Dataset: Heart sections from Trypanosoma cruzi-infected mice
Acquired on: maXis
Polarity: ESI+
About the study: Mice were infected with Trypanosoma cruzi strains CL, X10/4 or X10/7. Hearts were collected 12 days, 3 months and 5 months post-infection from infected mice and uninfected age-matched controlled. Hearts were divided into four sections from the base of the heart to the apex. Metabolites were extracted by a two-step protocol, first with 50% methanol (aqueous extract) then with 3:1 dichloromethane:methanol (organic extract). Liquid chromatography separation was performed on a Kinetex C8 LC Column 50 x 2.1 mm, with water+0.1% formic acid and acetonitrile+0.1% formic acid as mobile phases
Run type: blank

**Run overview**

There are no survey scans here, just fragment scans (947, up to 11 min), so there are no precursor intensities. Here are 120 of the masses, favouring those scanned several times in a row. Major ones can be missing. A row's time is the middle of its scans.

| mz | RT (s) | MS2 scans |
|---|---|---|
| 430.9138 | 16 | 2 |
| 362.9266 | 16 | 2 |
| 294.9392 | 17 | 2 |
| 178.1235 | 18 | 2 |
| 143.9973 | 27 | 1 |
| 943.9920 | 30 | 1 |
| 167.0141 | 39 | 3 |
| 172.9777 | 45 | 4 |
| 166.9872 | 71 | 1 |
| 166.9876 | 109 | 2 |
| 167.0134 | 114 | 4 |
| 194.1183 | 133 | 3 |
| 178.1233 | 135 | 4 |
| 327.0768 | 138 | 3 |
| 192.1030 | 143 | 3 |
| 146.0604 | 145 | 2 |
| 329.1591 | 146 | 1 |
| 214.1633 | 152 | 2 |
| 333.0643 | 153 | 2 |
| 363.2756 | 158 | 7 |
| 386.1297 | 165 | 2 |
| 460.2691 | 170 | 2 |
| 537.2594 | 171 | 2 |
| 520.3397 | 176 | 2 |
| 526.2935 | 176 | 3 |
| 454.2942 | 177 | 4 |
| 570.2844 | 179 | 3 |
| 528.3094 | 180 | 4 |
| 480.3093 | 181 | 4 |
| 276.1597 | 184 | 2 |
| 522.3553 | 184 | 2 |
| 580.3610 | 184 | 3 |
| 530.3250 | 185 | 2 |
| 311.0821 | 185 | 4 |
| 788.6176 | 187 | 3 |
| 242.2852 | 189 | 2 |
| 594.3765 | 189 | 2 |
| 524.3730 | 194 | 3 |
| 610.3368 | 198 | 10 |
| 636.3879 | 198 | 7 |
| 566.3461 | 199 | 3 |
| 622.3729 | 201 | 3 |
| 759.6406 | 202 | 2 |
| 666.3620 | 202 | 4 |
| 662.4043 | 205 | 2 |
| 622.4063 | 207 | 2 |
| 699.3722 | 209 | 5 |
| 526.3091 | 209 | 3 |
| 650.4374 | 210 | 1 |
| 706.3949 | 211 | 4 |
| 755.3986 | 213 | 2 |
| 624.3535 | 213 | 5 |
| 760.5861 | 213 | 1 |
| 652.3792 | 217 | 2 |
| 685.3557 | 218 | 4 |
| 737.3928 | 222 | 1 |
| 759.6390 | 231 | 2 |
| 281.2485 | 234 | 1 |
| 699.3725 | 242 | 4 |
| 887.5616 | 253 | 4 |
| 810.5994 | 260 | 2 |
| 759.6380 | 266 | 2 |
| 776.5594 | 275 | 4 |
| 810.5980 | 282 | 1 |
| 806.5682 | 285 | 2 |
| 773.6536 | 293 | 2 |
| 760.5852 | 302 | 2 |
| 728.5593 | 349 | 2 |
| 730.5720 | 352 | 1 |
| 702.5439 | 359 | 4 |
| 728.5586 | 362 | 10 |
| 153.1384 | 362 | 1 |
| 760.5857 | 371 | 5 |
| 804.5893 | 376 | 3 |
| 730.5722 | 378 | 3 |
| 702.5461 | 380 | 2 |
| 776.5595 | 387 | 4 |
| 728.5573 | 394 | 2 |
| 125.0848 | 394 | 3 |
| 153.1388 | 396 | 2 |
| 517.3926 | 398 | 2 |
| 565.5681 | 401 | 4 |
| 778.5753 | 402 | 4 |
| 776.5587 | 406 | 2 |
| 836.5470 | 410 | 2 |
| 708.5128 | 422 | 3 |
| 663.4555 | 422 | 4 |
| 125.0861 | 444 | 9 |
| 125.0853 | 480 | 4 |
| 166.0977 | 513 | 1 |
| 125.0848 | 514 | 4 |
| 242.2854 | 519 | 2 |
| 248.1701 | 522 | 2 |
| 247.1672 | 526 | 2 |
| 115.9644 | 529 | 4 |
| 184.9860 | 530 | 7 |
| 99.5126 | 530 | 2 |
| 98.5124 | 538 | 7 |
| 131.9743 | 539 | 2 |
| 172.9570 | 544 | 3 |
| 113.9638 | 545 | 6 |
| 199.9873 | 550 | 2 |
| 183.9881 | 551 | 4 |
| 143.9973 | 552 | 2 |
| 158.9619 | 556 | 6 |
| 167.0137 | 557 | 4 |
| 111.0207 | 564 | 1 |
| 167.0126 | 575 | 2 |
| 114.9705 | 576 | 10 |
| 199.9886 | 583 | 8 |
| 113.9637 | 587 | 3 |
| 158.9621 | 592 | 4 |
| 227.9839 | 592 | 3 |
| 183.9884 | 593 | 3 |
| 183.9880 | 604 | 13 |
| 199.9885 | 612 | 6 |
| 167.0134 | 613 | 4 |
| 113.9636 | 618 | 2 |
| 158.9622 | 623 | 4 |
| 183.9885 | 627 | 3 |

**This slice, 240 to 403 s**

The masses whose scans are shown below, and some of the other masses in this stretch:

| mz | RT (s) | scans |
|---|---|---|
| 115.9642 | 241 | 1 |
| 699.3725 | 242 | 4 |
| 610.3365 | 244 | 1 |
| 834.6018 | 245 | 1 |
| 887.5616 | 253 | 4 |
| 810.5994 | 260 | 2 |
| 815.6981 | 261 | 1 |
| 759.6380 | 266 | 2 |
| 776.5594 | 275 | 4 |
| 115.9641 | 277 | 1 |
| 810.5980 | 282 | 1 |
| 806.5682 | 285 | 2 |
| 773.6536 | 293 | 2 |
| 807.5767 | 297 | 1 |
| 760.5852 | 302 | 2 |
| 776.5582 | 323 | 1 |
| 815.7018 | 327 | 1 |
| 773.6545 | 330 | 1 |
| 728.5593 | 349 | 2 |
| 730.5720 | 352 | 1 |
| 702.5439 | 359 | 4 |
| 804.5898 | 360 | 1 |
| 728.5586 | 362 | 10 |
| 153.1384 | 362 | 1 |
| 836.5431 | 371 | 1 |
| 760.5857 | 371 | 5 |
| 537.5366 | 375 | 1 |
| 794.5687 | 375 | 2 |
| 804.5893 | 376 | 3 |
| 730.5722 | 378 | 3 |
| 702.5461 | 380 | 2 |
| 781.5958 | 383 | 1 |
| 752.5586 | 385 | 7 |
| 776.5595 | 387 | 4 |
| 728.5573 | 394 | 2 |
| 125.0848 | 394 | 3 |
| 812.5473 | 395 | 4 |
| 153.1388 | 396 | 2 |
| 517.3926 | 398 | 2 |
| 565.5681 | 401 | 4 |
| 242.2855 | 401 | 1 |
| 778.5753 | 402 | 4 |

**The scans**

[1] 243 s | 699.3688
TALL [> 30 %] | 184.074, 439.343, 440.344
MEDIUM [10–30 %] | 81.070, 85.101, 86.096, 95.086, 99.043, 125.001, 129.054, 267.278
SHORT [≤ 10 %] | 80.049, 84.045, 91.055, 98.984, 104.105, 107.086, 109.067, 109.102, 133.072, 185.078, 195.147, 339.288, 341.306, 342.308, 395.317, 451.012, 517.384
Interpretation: Fragments with one fitting formula: 109.102 C8H13+, 107.086 C8H11+, 95.086 C7H11+, 91.055 C7H7+, 86.096 C5H12N+, 85.101 C6H13+, 84.045 C4H6NO+, 81.070 C6H9+, 80.049 C5H6N+. Formula: undetermined. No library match.

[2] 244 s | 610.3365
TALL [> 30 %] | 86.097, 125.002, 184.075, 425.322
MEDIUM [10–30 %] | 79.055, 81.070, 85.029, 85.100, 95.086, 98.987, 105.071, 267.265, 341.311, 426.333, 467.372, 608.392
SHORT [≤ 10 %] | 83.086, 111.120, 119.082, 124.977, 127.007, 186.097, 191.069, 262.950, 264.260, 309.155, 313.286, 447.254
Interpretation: Fragments with one fitting formula: 95.086 C7H11+, 86.097 C5H12N+, 85.029 C4H5O2+, 83.086 C6H11+, 81.070 C6H9+, 79.055 C6H7+. Formula: undetermined. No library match.

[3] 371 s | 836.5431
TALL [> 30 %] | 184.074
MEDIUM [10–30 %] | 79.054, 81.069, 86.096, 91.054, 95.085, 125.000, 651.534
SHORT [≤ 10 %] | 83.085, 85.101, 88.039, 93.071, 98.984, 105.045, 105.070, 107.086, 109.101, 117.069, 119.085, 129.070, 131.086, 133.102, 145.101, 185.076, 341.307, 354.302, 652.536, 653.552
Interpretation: C46H79NO10P+; most likely C46H78NO10P as [M+H]+. No structure assigned. Likely class: Glycerophospholipids. This scan alone may not settle the call.
Assigned peaks:
79.054 C6H7+
81.069 C6H9+
85.101 C6H13+
86.096 C5H12N+
88.039 C3H6NO2+
91.054 C7H7+
93.071 C7H9+
95.085 C7H11+
105.070 C8H9+
117.069 C9H9+
119.085 C9H11+
131.086 C10H11+
341.307 C21H41O3+
653.552 C43H73O4+

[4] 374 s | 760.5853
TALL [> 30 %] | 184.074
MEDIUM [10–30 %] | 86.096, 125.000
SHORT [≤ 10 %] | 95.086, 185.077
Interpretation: [M+H]+ of PC 34:1, C42H82NO8P (rule-based lipid annotation).
Assigned peaks:
86.096 C5H12N+

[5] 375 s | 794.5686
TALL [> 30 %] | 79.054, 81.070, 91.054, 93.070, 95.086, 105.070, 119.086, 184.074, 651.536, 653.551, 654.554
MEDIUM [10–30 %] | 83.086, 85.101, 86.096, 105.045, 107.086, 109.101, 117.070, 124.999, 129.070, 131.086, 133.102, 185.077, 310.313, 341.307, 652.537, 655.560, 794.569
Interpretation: Ion formula C45H81NO8P+; adduct and structure open. Likely class: Glycerophospholipids.
Assigned peaks:
79.054 C6H7+
81.070 C6H9+
83.086 C6H11+
85.101 C6H13+
86.096 C5H12N+
91.054 C7H7+
93.070 C7H9+
95.086 C7H11+
105.070 C8H9+
107.086 C8H11+
109.101 C8H13+
117.070 C9H9+
119.086 C9H11+
129.070 C10H9+
131.086 C10H11+
133.102 C10H13+
310.313 C20H40NO+
652.537 C39H75NO4P+
653.551 C43H73O4+
794.569 C45H81NO8P+ precursor

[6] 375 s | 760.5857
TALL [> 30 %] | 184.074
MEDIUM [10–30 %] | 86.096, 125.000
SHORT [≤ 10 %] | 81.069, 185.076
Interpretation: Fragments are those of a phosphatidylcholine. Mass fits PC 34:1, C42H82NO8P, as [M+H]+.
Assigned peaks:
86.096 C5H12N+

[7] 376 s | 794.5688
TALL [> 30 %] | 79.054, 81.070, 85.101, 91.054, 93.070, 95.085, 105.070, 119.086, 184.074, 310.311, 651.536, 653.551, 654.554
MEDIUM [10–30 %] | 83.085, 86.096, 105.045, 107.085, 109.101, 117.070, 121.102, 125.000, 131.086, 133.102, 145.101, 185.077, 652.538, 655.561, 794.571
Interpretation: Ion formula C45H81NO8P+; adduct and structure open. Likely class: Glycerophospholipids.
Assigned peaks:
79.054 C6H7+
81.070 C6H9+
83.085 C6H11+
85.101 C6H13+
86.096 C5H12N+
91.054 C7H7+
93.070 C7H9+
95.085 C7H11+
105.070 C8H9+
107.085 C8H11+
109.101 C8H13+
117.070 C9H9+
119.086 C9H11+
121.102 C9H13+
131.086 C10H11+
133.102 C10H13+
145.101 C11H13+
310.311 C20H40NO+
653.551 C43H73O4+
794.571 C45H81NO8P+ precursor

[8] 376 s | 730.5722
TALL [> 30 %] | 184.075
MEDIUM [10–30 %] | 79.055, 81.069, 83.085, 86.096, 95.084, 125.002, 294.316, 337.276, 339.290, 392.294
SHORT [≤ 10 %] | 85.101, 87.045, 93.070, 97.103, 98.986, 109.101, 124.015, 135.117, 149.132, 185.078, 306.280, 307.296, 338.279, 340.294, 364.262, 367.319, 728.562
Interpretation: Ion formula C41H81NO7P+; adduct and structure open. Likely class: Glycerophospholipids.
Assigned peaks:
79.055 C6H7+
81.069 C6H9+
83.085 C6H11+
85.101 C6H13+
86.096 C5H12N+
87.045 C4H7O2+
93.070 C7H9+
95.084 C7H11+
109.101 C8H13+
135.117 C10H15+
149.132 C11H17+
294.316 C20H40N+
306.280 C20H36NO+
339.290 C21H39O3+
367.319 C23H43O3+

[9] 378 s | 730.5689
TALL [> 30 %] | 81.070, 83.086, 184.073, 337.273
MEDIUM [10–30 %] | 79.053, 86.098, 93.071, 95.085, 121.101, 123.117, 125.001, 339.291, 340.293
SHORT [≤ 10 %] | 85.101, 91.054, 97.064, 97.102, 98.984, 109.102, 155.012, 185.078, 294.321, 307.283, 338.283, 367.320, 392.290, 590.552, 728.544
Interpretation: Ion formula C41H81NO7P+; adduct and structure open. Likely class: Glycerophospholipids. This scan alone may not settle the call.
Assigned peaks:
79.053 C6H7+
81.070 C6H9+
83.086 C6H11+
85.101 C6H13+
91.054 C7H7+
93.071 C7H9+
95.085 C7H11+
97.064 C6H9O+
97.102 C7H13+
98.984 H4O4P+
109.102 C8H13+
121.101 C9H13+
123.117 C9H15+
337.273 C21H37O3+
339.291 C21H39O3+
367.320 C23H43O3+
392.290 C20H43NO4P+
590.552 C38H72NO3+

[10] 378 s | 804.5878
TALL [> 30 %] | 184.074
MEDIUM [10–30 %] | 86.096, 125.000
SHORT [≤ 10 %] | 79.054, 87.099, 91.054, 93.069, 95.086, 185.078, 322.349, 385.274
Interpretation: Best ion formula, uncertain: C47H83NO7P+.
Assigned peaks:
79.054 C6H7+
86.096 C5H12N+

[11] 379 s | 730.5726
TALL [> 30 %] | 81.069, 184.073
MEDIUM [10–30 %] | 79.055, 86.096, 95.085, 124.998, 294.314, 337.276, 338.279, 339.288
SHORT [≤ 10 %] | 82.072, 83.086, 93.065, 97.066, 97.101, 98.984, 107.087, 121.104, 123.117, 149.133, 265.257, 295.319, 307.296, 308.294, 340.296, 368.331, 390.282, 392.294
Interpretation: Best ion formula, uncertain: C41H81NO7P+.
Assigned peaks:
79.055 C6H7+
81.069 C6H9+
83.086 C6H11+
86.096 C5H12N+
95.085 C7H11+
97.066 C6H9O+
97.101 C7H13+
98.984 H4O4P+
123.117 C9H15+
149.133 C11H17+
294.314 C20H40N+
308.294 C20H38NO+
337.276 C21H37O3+
339.288 C21H39O3+

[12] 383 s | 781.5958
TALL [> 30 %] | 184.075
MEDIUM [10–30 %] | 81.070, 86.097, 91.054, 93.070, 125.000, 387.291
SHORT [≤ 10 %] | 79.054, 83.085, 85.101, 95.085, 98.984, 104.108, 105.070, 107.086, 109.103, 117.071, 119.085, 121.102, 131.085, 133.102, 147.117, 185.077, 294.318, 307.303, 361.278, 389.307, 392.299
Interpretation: Best ion formula, uncertain: C45H83NO7P+. What was isolated is the M+1 isotope of that ion.

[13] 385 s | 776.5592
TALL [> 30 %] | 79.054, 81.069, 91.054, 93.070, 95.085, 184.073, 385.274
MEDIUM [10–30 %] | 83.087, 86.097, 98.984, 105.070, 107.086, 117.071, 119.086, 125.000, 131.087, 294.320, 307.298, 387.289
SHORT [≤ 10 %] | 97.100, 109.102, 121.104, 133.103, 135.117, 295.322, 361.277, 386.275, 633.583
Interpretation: Ion formula C45H79NO7P+; adduct and structure open. Likely class: Glycerophospholipids.
Assigned peaks:
79.054 C6H7+
81.069 C6H9+
86.097 C5H12N+
91.054 C7H7+
93.070 C7H9+
95.085 C7H11+
97.100 C7H13+
98.984 H4O4P+
105.070 C8H9+
107.086 C8H11+
109.102 C8H13+
117.071 C9H9+
119.086 C9H11+
131.087 C10H11+
135.117 C10H15+
307.298 C21H39O+
387.289 C25H39O3+
633.583 C41H77O4+

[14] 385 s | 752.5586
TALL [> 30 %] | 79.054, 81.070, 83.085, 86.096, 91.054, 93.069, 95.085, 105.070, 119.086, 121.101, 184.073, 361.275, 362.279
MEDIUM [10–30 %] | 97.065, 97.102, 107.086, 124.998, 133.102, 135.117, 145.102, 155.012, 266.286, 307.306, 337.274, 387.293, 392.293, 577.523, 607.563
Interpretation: Ion formula C43H79NO7P+; adduct and structure open.
Assigned peaks:
79.054 C6H7+
81.070 C6H9+
83.085 C6H11+
86.096 C5H12N+
91.054 C7H7+
93.069 C7H9+
95.085 C7H11+
97.065 C6H9O+
97.102 C7H13+
105.070 C8H9+
107.086 C8H11+
119.086 C9H11+
121.101 C9H13+
133.102 C10H13+
135.117 C10H15+
145.102 C11H13+
266.286 C18H36N+
337.274 C21H37O3+
361.275 C23H37O3+
577.523 C37H69O4+

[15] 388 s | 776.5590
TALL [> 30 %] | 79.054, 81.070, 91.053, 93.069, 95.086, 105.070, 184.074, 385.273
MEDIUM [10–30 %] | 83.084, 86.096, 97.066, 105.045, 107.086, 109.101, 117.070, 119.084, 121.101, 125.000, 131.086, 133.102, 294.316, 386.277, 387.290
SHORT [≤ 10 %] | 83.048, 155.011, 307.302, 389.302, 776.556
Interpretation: Ion formula C45H79NO7P+; adduct and structure open.
Assigned peaks:
79.054 C6H7+
81.070 C6H9+
83.048 C5H7O+
83.084 C6H11+
86.096 C5H12N+
91.053 C7H7+
93.069 C7H9+
95.086 C7H11+
97.066 C6H9O+
105.070 C8H9+
107.086 C8H11+
109.101 C8H13+
117.070 C9H9+
119.084 C9H11+
121.101 C9H13+
131.086 C10H11+
133.102 C10H13+
294.316 C20H40N+
307.302 C21H39O+
387.290 C25H39O3+
389.302 C25H41O3+
776.556 C45H79NO7P+ precursor

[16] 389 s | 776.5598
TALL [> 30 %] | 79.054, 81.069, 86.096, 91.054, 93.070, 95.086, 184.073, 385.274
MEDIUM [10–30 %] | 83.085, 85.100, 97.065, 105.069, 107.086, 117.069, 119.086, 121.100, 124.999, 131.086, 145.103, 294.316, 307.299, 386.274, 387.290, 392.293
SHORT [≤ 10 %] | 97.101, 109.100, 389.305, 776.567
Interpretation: Ion formula C45H79NO7P+; adduct and structure open.
Assigned peaks:
79.054 C6H7+
81.069 C6H9+
83.085 C6H11+
85.100 C6H13+
86.096 C5H12N+
91.054 C7H7+
93.070 C7H9+
95.086 C7H11+
97.065 C6H9O+
97.101 C7H13+
105.069 C8H9+
107.086 C8H11+
109.100 C8H13+
117.069 C9H9+
119.086 C9H11+
121.100 C9H13+
131.086 C10H11+
294.316 C20H40N+
307.299 C21H39O+
387.290 C25H39O3+
389.305 C25H41O3+
776.567 C45H79NO7P+ precursor

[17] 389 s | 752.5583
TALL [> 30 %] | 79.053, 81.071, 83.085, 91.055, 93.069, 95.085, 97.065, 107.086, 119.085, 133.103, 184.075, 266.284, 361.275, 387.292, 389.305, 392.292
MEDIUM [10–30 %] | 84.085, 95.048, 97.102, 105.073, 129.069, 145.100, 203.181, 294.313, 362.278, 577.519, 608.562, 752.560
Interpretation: Ion formula C43H79NO7P+; adduct and structure open. Likely class: Glycerophospholipids.
Assigned peaks:
79.053 C6H7+
81.071 C6H9+
83.085 C6H11+
91.055 C7H7+
93.069 C7H9+
95.048 C6H7O+
95.085 C7H11+
97.065 C6H9O+
97.102 C7H13+
107.086 C8H11+
119.085 C9H11+
129.069 C10H9+
145.100 C11H13+
203.181 C15H23+
266.284 C18H36N+
294.313 C20H40N+
361.275 C23H37O3+
389.305 C25H41O3+
577.519 C37H69O4+
608.562 C38H74NO4+
752.560 C43H79NO7P+ precursor

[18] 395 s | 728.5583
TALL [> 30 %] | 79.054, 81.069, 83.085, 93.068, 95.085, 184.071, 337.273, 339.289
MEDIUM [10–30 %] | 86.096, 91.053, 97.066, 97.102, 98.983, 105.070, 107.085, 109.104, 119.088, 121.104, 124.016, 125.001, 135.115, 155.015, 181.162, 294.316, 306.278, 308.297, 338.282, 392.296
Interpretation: Ion formula C41H79NO7P+; adduct and structure open. Likely class: Glycerophospholipids.
Assigned peaks:
79.054 C6H7+
81.069 C6H9+
83.085 C6H11+
86.096 C5H12N+
91.053 C7H7+
93.068 C7H9+
95.085 C7H11+
97.066 C6H9O+
97.102 C7H13+
98.983 H4O4P+
105.070 C8H9+
107.085 C8H11+
124.016 C2H7NO3P+
135.115 C10H15+
294.316 C20H40N+
306.278 C20H36NO+
308.297 C20H38NO+
337.273 C21H37O3+
339.289 C21H39O3+
392.296 C27H38NO+

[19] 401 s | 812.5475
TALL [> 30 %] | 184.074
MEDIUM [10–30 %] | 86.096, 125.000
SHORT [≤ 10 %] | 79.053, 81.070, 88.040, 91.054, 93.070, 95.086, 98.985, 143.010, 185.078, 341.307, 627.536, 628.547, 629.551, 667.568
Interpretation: Best ion formula, uncertain: C42H80NNaO10P+. This ion alone may not settle the call.
Assigned peaks:
86.096 C5H12N+
95.086 C7H11+

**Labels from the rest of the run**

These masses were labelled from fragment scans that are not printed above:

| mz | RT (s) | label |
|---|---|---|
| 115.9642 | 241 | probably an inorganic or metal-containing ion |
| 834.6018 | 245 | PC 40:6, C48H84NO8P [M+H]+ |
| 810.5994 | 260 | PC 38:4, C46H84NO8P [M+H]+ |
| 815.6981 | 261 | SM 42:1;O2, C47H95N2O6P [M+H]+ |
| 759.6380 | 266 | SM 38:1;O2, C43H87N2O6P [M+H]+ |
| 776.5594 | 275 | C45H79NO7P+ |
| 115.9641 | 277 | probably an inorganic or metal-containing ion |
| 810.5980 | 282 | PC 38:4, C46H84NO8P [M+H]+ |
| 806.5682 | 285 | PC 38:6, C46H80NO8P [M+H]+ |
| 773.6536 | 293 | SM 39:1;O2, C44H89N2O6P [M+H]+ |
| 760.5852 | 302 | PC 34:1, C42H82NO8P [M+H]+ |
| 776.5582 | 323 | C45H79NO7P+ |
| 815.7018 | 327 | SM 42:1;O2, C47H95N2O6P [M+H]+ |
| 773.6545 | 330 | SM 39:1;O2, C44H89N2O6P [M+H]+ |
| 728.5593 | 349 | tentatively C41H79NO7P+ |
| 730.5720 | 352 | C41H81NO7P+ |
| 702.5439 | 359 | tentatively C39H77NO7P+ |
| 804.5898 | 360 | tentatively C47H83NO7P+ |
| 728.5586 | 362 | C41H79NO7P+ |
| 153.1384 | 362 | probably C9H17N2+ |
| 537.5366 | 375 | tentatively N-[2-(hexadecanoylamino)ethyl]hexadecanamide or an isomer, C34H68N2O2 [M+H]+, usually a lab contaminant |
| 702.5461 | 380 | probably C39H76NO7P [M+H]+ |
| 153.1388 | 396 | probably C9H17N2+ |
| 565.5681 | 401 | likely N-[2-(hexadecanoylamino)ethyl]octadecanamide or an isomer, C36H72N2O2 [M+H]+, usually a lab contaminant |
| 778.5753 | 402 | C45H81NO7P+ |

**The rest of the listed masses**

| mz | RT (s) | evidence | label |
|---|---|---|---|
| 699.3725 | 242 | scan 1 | not assigned |
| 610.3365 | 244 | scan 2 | not assigned |
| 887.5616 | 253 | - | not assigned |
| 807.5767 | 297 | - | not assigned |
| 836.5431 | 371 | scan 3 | probably C46H78NO10P [M+H]+ |
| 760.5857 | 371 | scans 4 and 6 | PC 34:1, C42H82NO8P [M+H]+ |
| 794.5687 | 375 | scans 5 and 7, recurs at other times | C45H81NO8P+ (perhaps background, or a peak's tail) |
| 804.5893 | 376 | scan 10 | tentatively C47H83NO7P+ |
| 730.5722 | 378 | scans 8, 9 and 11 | C41H81NO7P+ |
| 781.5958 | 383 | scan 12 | perhaps an isotope peak of C45H83NO7P+ |
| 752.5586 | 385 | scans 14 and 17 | C43H79NO7P+ |
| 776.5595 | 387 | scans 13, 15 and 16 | C45H79NO7P+ |
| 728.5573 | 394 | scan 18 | C41H79NO7P+ |
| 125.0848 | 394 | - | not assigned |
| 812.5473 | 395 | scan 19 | tentatively C42H80NNaO10P+ |
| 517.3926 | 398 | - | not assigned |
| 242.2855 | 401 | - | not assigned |